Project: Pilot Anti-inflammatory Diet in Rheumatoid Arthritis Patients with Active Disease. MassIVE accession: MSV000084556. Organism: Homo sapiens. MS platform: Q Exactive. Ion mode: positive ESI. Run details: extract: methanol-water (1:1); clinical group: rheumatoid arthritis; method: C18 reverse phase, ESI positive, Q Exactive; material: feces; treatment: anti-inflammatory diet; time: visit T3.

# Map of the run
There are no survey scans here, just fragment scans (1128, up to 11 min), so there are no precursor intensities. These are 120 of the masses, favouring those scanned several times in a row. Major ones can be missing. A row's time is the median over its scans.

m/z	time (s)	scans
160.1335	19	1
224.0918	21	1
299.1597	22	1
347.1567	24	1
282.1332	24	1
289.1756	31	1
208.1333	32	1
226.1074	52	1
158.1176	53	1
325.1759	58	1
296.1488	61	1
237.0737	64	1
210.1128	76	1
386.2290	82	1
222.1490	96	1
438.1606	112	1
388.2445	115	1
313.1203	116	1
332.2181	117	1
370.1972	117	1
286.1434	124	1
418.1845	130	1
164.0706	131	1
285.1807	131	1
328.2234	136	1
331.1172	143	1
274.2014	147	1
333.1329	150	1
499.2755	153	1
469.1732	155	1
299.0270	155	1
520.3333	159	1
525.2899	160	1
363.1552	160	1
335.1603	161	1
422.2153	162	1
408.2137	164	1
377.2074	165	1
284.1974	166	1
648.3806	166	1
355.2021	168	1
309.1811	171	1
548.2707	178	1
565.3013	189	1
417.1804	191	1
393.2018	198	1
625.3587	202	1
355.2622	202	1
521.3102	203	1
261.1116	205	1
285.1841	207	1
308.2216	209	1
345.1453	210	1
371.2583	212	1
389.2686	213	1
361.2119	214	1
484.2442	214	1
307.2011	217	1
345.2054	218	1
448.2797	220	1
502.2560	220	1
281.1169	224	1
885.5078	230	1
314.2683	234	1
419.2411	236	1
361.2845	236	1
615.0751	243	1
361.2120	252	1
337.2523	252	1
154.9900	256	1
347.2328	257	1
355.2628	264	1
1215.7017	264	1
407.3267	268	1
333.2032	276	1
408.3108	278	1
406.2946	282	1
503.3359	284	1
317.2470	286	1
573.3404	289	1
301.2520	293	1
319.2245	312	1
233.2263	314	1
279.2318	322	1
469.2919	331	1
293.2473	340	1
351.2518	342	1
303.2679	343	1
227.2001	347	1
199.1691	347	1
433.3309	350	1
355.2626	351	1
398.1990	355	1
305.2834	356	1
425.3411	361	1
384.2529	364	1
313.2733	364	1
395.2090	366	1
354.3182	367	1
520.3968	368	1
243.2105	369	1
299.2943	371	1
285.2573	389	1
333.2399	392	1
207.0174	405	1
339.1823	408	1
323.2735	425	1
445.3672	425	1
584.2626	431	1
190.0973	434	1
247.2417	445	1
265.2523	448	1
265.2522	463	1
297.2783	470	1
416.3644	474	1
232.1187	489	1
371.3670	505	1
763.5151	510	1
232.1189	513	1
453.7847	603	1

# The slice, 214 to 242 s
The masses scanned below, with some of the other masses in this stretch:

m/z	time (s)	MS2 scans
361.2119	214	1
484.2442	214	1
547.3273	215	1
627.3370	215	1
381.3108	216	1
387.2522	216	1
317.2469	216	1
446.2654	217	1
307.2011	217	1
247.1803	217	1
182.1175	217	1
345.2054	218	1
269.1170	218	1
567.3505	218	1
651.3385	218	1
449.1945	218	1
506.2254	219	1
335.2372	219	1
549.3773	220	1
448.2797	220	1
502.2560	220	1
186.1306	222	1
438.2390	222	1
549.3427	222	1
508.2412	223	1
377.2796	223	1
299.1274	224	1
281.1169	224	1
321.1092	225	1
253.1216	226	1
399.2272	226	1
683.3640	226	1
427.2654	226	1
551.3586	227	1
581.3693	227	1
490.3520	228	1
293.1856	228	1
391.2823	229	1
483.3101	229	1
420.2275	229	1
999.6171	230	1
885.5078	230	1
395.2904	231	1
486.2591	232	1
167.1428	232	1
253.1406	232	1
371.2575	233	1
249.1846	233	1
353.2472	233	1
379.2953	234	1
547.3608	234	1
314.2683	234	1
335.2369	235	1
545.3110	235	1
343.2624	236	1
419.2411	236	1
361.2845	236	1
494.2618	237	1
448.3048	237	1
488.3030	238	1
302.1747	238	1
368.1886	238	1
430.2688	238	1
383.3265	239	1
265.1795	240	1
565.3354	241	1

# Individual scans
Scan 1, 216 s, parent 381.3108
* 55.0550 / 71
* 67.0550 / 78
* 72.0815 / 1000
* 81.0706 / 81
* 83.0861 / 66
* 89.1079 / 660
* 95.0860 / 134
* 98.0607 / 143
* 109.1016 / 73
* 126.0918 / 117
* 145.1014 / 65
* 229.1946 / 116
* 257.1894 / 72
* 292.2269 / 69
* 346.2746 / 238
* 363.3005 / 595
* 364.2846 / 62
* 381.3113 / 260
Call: Ion C22H41N2O3+, likely [M+H]+ of C22H40N2O3; structure open.
Chance of each structure for C22H40N2O3 [M+H]+: 11% CCCCCC(O)C=CC1CCC(=O)C1CCCCC(=O)NCCCCN (in silico) | 89% something else
Annotated peaks: 55.0550: C4H7+ | 67.0550: C5H7+ | 72.0815: C4H10N+ | 81.0706: C6H9+ | 83.0861: C6H11+ | 89.1079: C4H13N2+ | 95.0860: C7H11+ | 98.0607: C5H8NO+ | 109.1016: C8H13+ | 126.0918: C7H12NO+ | 145.1014: C11H13+ | 292.2269: C18H30NO2+ (loss of C4H11NO) | 346.2746: C22H36NO2+ (loss of H2O + NH3) | 363.3005: C22H39N2O2+ (loss of H2O) | 364.2846: C22H38NO3+ (loss of NH3) | 381.3113: C22H41N2O3+ (precursor)

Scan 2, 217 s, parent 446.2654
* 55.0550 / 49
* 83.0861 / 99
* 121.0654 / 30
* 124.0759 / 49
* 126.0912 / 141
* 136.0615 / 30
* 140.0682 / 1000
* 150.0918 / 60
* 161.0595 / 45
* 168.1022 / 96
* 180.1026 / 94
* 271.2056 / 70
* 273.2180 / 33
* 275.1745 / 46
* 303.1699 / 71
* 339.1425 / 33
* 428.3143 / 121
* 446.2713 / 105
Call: Fragments with one fitting formula: 150.0918 C9H12NO+, 126.0912 C7H12NO+, 83.0861 C6H11+.

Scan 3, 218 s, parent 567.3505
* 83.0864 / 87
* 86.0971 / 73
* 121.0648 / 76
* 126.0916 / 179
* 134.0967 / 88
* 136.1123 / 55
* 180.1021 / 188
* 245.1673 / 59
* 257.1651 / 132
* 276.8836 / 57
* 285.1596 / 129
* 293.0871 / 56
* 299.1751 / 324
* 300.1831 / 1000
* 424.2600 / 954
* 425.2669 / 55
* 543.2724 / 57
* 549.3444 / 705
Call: Fragments with one fitting formula: 136.1123 C9H14N+, 134.0967 C9H12N+, 126.0916 C7H12NO+, 121.0648 C8H9O+, 86.0971 C5H12N+.

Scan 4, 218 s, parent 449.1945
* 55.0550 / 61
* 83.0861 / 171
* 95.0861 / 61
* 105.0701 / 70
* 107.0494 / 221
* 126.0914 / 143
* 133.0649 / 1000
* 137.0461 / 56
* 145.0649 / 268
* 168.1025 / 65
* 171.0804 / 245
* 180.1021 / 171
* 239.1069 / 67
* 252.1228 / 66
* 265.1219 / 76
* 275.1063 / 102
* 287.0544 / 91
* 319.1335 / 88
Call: Ion C27H29O6+, likely [M+H]+ of C27H28O6; structure open.
Annotated peaks: 55.0550: C4H7+ | 83.0861: C6H11+ | 95.0861: C7H11+ | 105.0701: C8H9+ | 107.0494: C7H7O+ | 133.0649: C9H9O+ | 145.0649: C10H9O+ | 171.0804: C12H11O+ | 239.1069: C16H15O2+ | 265.1219: C18H17O2+ | 275.1063: C19H15O2+ | 319.1335: C21H19O3+

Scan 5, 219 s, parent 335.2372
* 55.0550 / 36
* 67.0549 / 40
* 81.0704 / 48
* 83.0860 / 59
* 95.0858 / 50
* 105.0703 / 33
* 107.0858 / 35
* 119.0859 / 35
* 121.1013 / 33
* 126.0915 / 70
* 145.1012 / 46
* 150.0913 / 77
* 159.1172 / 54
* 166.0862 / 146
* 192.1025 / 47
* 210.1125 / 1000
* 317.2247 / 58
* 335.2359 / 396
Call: Tentative composition C24H31O+. This ion alone may not settle the call. Some main peaks are unassigned, so the spectrum may be mixed.

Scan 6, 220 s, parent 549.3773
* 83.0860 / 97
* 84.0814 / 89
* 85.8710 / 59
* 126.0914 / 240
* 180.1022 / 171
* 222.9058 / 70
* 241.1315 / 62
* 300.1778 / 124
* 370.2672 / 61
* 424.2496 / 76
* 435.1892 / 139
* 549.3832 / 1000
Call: Fragments with one fitting formula: 126.0914 C7H12NO+, 84.0814 C5H10N+, 83.0860 C6H11+. Often a marker: 84.0814 (lysine or pipecolate immonium); isomers are possible.

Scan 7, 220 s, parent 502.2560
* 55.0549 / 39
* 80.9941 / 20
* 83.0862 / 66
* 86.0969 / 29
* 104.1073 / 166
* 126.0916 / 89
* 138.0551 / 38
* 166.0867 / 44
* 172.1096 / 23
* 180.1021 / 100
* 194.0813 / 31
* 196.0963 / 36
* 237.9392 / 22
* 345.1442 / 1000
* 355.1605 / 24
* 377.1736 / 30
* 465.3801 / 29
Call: Fragments with one fitting formula: 126.0916 C7H12NO+, 104.1073 C5H14NO+, 83.0862 C6H11+. Often a marker: 104.1073 (choline); isomers are possible.

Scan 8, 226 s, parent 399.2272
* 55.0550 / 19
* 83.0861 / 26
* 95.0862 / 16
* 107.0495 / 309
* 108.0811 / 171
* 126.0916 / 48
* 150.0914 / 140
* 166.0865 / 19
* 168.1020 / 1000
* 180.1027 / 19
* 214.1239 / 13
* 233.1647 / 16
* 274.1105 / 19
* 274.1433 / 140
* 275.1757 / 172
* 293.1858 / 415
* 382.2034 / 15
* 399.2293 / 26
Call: Ion C23H31N2O4+, likely [M+H]+ of C23H30N2O4; structure open.
Annotated peaks: 107.0495: C7H7O+ | 108.0811: C7H10N+ | 126.0916: C7H12NO+ | 150.0914: C9H12NO+ | 168.1020: C9H14NO2+ | 275.1757: C16H23N2O2+ | 293.1858: C16H25N2O3+ | 399.2293: C23H31N2O4+ (precursor)

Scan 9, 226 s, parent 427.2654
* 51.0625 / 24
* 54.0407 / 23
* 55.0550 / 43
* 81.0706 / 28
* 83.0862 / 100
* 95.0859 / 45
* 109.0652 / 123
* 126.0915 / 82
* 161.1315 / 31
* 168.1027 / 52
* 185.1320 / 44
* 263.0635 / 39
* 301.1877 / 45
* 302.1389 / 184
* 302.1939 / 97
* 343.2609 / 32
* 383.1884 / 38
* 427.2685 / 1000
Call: Fragments with one fitting formula: 168.1027 C9H14NO2+, 126.0915 C7H12NO+, 109.0652 C7H9O+, 95.0859 C7H11+, 83.0862 C6H11+, 81.0706 C6H9+.

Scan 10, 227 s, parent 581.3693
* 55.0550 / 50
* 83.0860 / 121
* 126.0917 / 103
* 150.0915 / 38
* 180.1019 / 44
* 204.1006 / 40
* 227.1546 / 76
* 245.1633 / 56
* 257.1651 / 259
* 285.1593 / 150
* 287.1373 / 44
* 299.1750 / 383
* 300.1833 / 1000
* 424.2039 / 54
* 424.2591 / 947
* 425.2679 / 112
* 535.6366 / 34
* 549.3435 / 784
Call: Precursor loses CH4O to 549.3435. Fragments with one fitting formula: 126.0917 C7H12NO+, 83.0860 C6H11+.

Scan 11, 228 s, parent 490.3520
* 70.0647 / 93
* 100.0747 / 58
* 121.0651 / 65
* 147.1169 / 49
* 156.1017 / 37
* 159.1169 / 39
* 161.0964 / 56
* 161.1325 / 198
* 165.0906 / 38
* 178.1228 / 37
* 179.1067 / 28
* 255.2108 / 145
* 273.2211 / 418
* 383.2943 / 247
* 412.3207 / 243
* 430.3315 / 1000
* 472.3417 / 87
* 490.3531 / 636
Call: Composition C29H48NO5+; not identified further. Likely class: Steroids and steroid derivatives.
Annotated peaks: 70.0647: C4H8N+ | 121.0651: C8H9O+ | 147.1169: C11H15+ | 161.0964: C11H13O+ | 161.1325: C12H17+ | 255.2108: C19H27+ | 273.2211: C19H29O+ | 383.2943: C26H39O2+ | 412.3207: C27H42NO2+ (loss of C2H6O3) | 430.3315: C27H44NO3+ (loss of C2H4O2) | 472.3417: C29H46NO4+ (loss of H2O) | 490.3531: C29H48NO5+ (precursor)

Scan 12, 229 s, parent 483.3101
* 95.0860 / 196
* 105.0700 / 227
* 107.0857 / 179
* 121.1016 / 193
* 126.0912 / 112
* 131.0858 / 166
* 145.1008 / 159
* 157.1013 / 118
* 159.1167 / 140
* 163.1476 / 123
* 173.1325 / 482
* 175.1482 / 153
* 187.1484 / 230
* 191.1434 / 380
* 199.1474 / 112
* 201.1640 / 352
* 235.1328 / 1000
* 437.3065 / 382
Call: Composition C30H43O5+; not identified further.
Annotated peaks: 95.0860: C7H11+ | 105.0700: C8H9+ | 107.0857: C8H11+ | 121.1016: C9H13+ | 131.0858: C10H11+ | 145.1008: C11H13+ | 157.1013: C12H13+ | 159.1167: C12H15+ | 163.1476: C12H19+ | 173.1325: C13H17+ | 175.1482: C13H19+ | 187.1484: C14H19+ | 191.1434: C13H19O+ | 201.1640: C15H21+ | 235.1328: C14H19O3+ | 437.3065: C29H41O3+ (loss of CH2O2)

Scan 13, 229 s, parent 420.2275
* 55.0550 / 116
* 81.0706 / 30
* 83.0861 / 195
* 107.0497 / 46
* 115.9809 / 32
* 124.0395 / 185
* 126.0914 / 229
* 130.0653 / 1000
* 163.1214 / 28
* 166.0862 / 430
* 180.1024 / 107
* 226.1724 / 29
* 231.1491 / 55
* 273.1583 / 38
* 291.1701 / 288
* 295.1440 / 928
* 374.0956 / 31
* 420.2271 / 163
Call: Tentative composition C25H30N3O3+. This ion alone may not settle the call.
Annotated peaks: 55.0550: C4H7+ | 83.0861: C6H11+ | 107.0497: C7H7O+ | 124.0395: C6H6NO2+ | 126.0914: C7H12NO+ | 130.0653: C9H8N+ | 166.0862: C9H12NO2+ | 180.1024: C10H14NO2+ | 231.1491: C14H19N2O+ | 291.1701: C16H23N2O3+ | 295.1440: C18H19N2O2+ | 420.2271: C25H30N3O3+ (precursor)

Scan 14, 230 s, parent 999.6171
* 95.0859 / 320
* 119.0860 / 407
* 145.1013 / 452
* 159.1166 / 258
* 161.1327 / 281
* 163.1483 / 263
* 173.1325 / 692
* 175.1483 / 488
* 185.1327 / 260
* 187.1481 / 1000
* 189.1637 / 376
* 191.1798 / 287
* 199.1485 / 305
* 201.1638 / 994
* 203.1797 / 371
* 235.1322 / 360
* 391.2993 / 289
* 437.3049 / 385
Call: Fragments with one fitting formula: 173.1325 C13H17+, 163.1483 C12H19+, 161.1327 C12H17+, 159.1166 C12H15+, 145.1013 C11H13+, 119.0860 C9H11+, 95.0859 C7H11+.

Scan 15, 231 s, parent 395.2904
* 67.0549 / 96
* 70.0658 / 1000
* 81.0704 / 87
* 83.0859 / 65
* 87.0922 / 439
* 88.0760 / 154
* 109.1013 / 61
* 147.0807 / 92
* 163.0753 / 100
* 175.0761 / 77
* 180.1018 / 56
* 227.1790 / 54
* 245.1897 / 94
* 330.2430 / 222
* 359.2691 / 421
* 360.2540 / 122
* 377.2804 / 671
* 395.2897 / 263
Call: Ion C22H39N2O4+, likely [M+H]+ of C22H38N2O4; structure open.
Annotated peaks: 67.0549: C5H7+ | 70.0658: C4H8N+ | 81.0704: C6H9+ | 83.0859: C6H11+ | 87.0922: C4H11N2+ | 88.0760: C4H10NO+ | 109.1013: C8H13+ | 147.0807: C10H11O+ | 163.0753: C10H11O2+ | 175.0761: C11H11O2+ | 180.1018: C10H14NO2+ | 245.1897: C17H25O+ | 330.2430: C21H32NO2+ | 359.2691: C22H35N2O2+ (loss of 2 H2O) | 360.2540: C22H34NO3+ (loss of H2O + NH3) | 377.2804: C22H37N2O3+ (loss of H2O) | 395.2897: C22H39N2O4+ (precursor)

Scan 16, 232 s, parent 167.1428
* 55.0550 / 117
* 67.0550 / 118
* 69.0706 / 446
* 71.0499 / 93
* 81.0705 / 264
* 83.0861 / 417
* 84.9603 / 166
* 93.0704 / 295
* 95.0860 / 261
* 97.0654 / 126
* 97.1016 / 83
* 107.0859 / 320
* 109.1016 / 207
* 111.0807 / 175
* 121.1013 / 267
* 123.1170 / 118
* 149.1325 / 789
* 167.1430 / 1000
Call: Composition C11H19O+; not identified further.
Annotated peaks: 55.0550: C4H7+ | 67.0550: C5H7+ | 69.0706: C5H9+ (loss of C6H10O) | 71.0499: C4H7O+ (loss of C7H12) | 81.0705: C6H9+ (loss of C5H10O) | 83.0861: C6H11+ (loss of C5H8O) | 93.0704: C7H9+ (loss of C4H10O) | 95.0860: C7H11+ (loss of C4H8O) | 97.0654: C6H9O+ (loss of C5H10) | 97.1016: C7H13+ (loss of C4H6O) | 107.0859: C8H11+ (loss of C3H8O) | 109.1016: C8H13+ (loss of C3H6O) | 111.0807: C7H11O+ (loss of C4H8) | 121.1013: C9H13+ (loss of C2H6O) | 123.1170: C9H15+ (loss of C2H4O) | 149.1325: C11H17+ (loss of H2O) | 167.1430: C11H19O+ (precursor)

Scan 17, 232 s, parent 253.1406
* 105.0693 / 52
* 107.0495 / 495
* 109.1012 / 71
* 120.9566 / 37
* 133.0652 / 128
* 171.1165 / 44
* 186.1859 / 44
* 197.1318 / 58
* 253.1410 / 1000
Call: Tentative composition C12H22NaO4+. This ion alone may not settle the call.
Annotated peaks: 105.0693: C8H9+ | 107.0495: C7H7O+ | 109.1012: C8H13+ | 133.0652: C9H9O+ | 253.1410: C12H22NaO4+ (precursor)

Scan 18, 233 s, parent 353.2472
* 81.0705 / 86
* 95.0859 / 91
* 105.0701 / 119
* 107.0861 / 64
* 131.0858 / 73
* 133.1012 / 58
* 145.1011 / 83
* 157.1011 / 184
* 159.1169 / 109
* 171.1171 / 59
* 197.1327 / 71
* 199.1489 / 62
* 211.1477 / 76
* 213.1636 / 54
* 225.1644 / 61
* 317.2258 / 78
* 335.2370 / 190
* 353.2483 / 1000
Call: Composition C24H33O2+; not identified further. Likely class: Steroids and steroid derivatives. May be an in-source fragment.
Annotated peaks: 81.0705: C6H9+ | 95.0859: C7H11+ | 105.0701: C8H9+ | 107.0861: C8H11+ | 131.0858: C10H11+ | 133.1012: C10H13+ | 145.1011: C11H13+ | 157.1011: C12H13+ | 159.1169: C12H15+ | 171.1171: C13H15+ | 197.1327: C15H17+ | 199.1489: C15H19+ | 211.1477: C16H19+ | 213.1636: C16H21+ | 225.1644: C17H21+ | 335.2370: C24H31O+ (loss of H2O) | 353.2483: C24H33O2+ (precursor)

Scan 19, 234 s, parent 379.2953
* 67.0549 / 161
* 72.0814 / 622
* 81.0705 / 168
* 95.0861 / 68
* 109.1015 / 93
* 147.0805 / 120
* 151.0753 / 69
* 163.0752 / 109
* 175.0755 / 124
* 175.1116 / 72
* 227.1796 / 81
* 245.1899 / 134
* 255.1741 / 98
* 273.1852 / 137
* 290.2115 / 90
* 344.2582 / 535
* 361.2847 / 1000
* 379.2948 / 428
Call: Ion C22H39N2O3+, likely [M+H]+ of C22H38N2O3; structure open.
Annotated peaks: 67.0549: C5H7+ | 72.0814: C4H10N+ | 81.0705: C6H9+ | 95.0861: C7H11+ | 109.1015: C8H13+ | 147.0805: C10H11O+ | 151.0753: C9H11O2+ | 163.0752: C10H11O2+ | 175.0755: C11H11O2+ | 175.1116: C12H15O+ | 245.1899: C17H25O+ | 290.2115: C18H28NO2+ (loss of C4H11NO) | 344.2582: C22H34NO2+ (loss of H2O + NH3) | 361.2847: C22H37N2O2+ (loss of H2O) | 379.2948: C22H39N2O3+ (precursor)

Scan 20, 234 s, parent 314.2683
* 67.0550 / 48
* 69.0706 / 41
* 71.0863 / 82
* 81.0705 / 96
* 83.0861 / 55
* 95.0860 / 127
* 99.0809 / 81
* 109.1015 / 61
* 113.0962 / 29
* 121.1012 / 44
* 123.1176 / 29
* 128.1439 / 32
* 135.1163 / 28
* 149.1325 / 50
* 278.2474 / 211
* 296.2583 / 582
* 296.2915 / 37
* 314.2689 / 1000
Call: Composition C18H36NO3+; not identified further.
Annotated peaks: 67.0550: C5H7+ | 69.0706: C5H9+ | 71.0863: C5H11+ | 81.0705: C6H9+ | 83.0861: C6H11+ | 95.0860: C7H11+ | 99.0809: C6H11O+ | 109.1015: C8H13+ | 113.0962: C7H13O+ | 121.1012: C9H13+ | 123.1176: C9H15+ | 128.1439: C8H18N+ | 135.1163: C10H15+ | 149.1325: C11H17+ | 296.2583: C18H34NO2+ (loss of H2O) | 314.2689: C18H36NO3+ (precursor)

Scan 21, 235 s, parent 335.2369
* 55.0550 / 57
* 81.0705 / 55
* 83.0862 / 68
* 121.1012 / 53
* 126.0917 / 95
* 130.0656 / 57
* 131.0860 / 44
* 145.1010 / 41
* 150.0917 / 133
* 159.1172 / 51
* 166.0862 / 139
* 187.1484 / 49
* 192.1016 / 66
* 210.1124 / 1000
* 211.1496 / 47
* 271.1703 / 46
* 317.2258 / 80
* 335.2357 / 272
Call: Tentative composition C24H31O+. May be an in-source fragment. Some main peaks are unassigned, so the spectrum may be mixed.

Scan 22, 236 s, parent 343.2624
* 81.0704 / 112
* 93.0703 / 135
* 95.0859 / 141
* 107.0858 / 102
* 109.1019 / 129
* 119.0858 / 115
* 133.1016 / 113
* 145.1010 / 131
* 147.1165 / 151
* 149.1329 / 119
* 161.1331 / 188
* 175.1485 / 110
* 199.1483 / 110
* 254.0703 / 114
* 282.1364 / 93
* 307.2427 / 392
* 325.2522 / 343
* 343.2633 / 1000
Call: Composition C23H35O2+; not identified further.
Chance of each structure: 36% CC12CCC(O)CC1CCC1C2CCC23CC4CC4C(=O)C2CCC13 as [M+H]+ | 11% CC12CCC(O)CC1CCC1C2CCC2(C)C(c3ccoc3)CCC12 as [M+H]+ | 4% CC12CCC3C(C(=O)CC4CCCCC43C)C1CCC2CCCC(=O)O as [M+H-H2O]+ | 3% CC12CCC(O)CC1CCC1C2CCC2(C)C(C3CCC(=O)O3)CCC12 as [M+H-H2O]+ | 46% something else
Annotated peaks: 81.0704: C6H9+ | 93.0703: C7H9+ | 95.0859: C7H11+ | 107.0858: C8H11+ | 109.1019: C8H13+ | 119.0858: C9H11+ | 133.1016: C10H13+ | 145.1010: C11H13+ | 147.1165: C11H15+ | 149.1329: C11H17+ | 161.1331: C12H17+ | 175.1485: C13H19+ | 199.1483: C15H19+ | 307.2427: C23H31+ (loss of 2 H2O) | 325.2522: C23H33O+ (loss of H2O) | 343.2633: C23H35O2+ (precursor)

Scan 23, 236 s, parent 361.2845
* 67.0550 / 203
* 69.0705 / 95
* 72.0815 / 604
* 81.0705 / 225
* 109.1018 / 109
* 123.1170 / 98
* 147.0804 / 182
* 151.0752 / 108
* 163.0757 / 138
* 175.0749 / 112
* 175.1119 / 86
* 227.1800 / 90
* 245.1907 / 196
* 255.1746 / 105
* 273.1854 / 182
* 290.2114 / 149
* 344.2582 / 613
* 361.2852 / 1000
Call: Appears at about the same time as scan 19, and the two masses fit one molecule, C22H38N2O3, as [M+H]+ there and [M+H-H2O]+ here. The ion is then C22H37N2O2+.
Annotated peaks: 67.0550: C5H7+ | 69.0705: C5H9+ | 72.0815: C4H10N+ | 81.0705: C6H9+ | 109.1018: C8H13+ | 123.1170: C9H15+ | 147.0804: C10H11O+ | 151.0752: C9H11O2+ | 163.0757: C10H11O2+ | 175.0749: C11H11O2+ | 175.1119: C12H15O+ | 227.1800: C17H23+ | 245.1907: C17H25O+ | 273.1854: C18H25O2+ (loss of C4H12N2) | 290.2114: C18H28NO2+ (loss of C4H9N) | 344.2582: C22H34NO2+ (loss of NH3) | 361.2852: C22H37N2O2+ (precursor)

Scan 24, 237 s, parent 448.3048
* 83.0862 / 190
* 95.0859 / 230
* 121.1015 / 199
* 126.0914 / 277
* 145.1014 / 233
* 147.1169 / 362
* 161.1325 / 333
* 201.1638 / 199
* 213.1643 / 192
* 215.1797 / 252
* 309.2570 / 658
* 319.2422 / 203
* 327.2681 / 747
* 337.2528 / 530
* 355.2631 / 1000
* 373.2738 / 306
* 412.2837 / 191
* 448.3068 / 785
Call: Ion C26H42NO5+, likely [M+H]+ of C26H41NO5; structure open. Likely class: Steroids and steroid derivatives.
Chance of each structure for C26H41NO5 [M+H]+: 12% CC(CCC(=O)NCC(=O)O)C1CCC2C3CCC4CC(O)CCC4(C)C3CC(=O)C12C (in silico) | 88% something else
Annotated peaks: 83.0862: C6H11+ | 95.0859: C7H11+ | 121.1015: C9H13+ | 126.0914: C7H12NO+ | 145.1014: C11H13+ | 147.1169: C11H15+ | 161.1325: C12H17+ | 201.1638: C15H21+ | 213.1643: C16H21+ | 215.1797: C16H23+ | 319.2422: C24H31+ | 327.2681: C23H35O+ | 337.2528: C24H33O+ | 355.2631: C24H35O2+ (loss of C2H7NO3) | 373.2738: C24H37O3+ (loss of C2H5NO2) | 448.3068: C26H42NO5+ (precursor)

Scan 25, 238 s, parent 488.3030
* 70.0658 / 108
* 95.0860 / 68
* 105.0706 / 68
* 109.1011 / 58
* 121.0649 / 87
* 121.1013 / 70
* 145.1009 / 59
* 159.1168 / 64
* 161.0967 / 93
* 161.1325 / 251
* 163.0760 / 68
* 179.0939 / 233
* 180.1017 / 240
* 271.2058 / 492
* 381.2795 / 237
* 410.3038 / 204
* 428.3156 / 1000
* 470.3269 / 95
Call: Fragments with one fitting formula: 161.1325 C12H17+, 159.1168 C12H15+, 121.1013 C9H13+, 121.0649 C8H9O+, 109.1011 C8H13+, 105.0706 C8H9+, 95.0860 C7H11+.

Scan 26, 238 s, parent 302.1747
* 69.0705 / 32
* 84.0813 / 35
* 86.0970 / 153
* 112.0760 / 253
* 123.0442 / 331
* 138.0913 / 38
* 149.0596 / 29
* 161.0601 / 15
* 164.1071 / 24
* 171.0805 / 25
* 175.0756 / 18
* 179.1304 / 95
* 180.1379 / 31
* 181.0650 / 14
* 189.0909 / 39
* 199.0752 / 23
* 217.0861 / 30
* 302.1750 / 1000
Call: Ion C18H24NO3+, likely [M+H]+ of C18H23NO3; structure open.
Chance of each structure for C18H23NO3 [M+H]+: 19% O=C(C=CC=CCCc1ccc(O)c(O)c1)N1CCCCC1 (in silico) | 81% something else
Annotated peaks: 69.0705: C5H9+ | 84.0813: C5H10N+ | 86.0970: C5H12N+ | 112.0760: C6H10NO+ | 123.0442: C7H7O2+ | 138.0913: C8H12NO+ | 149.0596: C9H9O2+ | 161.0601: C10H9O2+ | 164.1071: C10H14NO+ | 171.0805: C12H11O+ | 175.0756: C11H11O2+ | 179.1304: C11H17NO+• | 180.1379: C11H18NO+ | 189.0909: C12H13O2+ | 199.0752: C13H11O2+ | 217.0861: C13H13O3+ (loss of C5H11N) | 302.1750: C18H24NO3+ (precursor)

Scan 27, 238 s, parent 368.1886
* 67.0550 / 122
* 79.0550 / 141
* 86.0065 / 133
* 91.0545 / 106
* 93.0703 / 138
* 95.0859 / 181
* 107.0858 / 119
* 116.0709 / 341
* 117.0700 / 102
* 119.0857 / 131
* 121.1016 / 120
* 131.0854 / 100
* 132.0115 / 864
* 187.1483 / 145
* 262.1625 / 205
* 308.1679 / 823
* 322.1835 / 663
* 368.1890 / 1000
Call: Ion C19H30NO4S+, likely [M+H]+ of C19H29NO4S; structure open.
Annotated peaks: 67.0550: C5H7+ | 79.0550: C6H7+ | 86.0065: C3H4NS+ | 91.0545: C7H7+ | 93.0703: C7H9+ | 95.0859: C7H11+ | 107.0858: C8H11+ | 116.0709: C5H10NO2+ | 117.0700: C9H9+ | 119.0857: C9H11+ | 121.1016: C9H13+ | 131.0854: C10H11+ | 132.0115: C4H6NO2S+ | 187.1483: C14H19+ | 262.1625: C16H24NS+ | 308.1679: C17H26NO2S+ (loss of C2H4O2) | 322.1835: C18H28NO2S+ (loss of CH2O2) | 368.1890: C19H30NO4S+ (precursor)

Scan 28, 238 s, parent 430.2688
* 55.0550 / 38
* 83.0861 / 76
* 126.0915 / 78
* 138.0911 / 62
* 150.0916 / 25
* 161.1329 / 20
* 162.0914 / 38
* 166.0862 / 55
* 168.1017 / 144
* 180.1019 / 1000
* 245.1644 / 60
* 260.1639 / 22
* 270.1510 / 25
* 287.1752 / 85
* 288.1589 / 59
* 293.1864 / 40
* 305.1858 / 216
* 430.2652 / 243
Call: Composition C24H36N3O4+; not identified further.
Annotated peaks: 83.0861: C6H11+ | 126.0915: C7H12NO+ | 138.0911: C8H12NO+ | 166.0862: C9H12NO2+ | 168.1017: C9H14NO2+ | 180.1019: C10H14NO2+ | 245.1644: C15H21N2O+ | 287.1752: C17H23N2O2+ | 305.1858: C17H25N2O3+

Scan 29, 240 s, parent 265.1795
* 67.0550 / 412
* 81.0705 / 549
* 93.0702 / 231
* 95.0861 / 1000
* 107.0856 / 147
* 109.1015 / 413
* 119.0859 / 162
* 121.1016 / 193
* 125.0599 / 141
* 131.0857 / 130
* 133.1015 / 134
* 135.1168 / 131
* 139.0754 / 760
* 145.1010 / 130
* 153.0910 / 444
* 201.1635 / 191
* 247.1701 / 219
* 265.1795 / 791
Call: Composition C16H25O3+; not identified further.
Annotated peaks: 67.0550: C5H7+ | 81.0705: C6H9+ | 93.0702: C7H9+ | 95.0861: C7H11+ | 107.0856: C8H11+ | 109.1015: C8H13+ | 119.0859: C9H11+ | 121.1016: C9H13+ | 125.0599: C7H9O2+ | 131.0857: C10H11+ | 133.1015: C10H13+ | 135.1168: C10H15+ | 139.0754: C8H11O2+ | 145.1010: C11H13+ | 153.0910: C9H13O2+ | 201.1635: C15H21+ (loss of CH2O2 + H2O) | 247.1701: C16H23O2+ (loss of H2O) | 265.1795: C16H25O3+ (precursor)

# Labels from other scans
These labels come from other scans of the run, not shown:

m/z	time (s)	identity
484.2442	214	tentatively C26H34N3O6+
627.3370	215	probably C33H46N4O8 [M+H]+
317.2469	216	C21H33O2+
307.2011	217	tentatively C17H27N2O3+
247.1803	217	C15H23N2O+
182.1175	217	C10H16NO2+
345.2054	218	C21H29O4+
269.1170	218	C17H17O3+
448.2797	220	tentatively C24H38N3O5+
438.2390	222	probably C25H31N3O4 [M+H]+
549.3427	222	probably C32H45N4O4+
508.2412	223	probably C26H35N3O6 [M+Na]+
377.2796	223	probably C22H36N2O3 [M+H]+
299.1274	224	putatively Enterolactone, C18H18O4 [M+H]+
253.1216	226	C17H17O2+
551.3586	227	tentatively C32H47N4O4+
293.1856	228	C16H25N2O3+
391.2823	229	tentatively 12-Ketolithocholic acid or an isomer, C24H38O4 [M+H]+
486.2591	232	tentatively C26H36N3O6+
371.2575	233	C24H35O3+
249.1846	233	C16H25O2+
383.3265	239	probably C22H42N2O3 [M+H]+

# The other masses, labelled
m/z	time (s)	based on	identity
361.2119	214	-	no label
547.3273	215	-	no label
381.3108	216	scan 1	probably C22H40N2O3 [M+H]+
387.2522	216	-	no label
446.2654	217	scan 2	no label
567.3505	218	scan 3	no label
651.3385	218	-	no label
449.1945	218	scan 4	probably C27H28O6 [M+H]+
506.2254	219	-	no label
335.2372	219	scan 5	tentatively C24H31O+ (the spectrum may be mixed)
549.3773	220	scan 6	no label
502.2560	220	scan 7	no label
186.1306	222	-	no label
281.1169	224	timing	probably [M+H-H2O]+ of the molecule that gives 299.1274 (putatively Enterolactone)
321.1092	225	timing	probably [M+Na]+ of the molecule that gives 299.1274 (putatively Enterolactone)
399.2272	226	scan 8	probably C23H30N2O4 [M+H]+
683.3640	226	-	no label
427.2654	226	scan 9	no label
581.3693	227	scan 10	no label
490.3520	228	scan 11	C29H48NO5+
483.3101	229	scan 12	C30H43O5+
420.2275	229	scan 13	tentatively C25H30N3O3+
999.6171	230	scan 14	no label
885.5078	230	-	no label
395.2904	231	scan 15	probably C22H38N2O4 [M+H]+
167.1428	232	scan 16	C11H19O+
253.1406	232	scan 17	tentatively C12H22NaO4+
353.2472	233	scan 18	C24H33O2+
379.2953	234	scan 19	probably C22H38N2O3 [M+H]+
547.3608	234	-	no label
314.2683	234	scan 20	C18H36NO3+
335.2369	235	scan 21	tentatively C24H31O+ (the spectrum may be mixed)
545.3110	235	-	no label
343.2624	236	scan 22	C23H35O2+
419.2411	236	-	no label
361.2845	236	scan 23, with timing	probably [M+H-H2O]+ of the molecule that gives 379.2953 (C22H38N2O3)
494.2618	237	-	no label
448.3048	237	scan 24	probably C26H41NO5 [M+H]+
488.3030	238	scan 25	no label
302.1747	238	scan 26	probably C18H23NO3 [M+H]+
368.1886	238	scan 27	probably C19H29NO4S [M+H]+
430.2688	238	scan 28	C24H36N3O4+
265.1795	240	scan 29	C16H25O3+
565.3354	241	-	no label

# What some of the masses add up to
- At 224 s, 3 masses probably come from one molecule, putatively Enterolactone (C18H18O4): 299.1274 [M+H]+, 321.1092 [M+Na]+ and 281.1169 [M+H-H2O]+.
- At 234 s, 2 masses probably come from one molecule, C22H38N2O3: 379.2953 [M+H]+ and 361.2845 [M+H-H2O]+.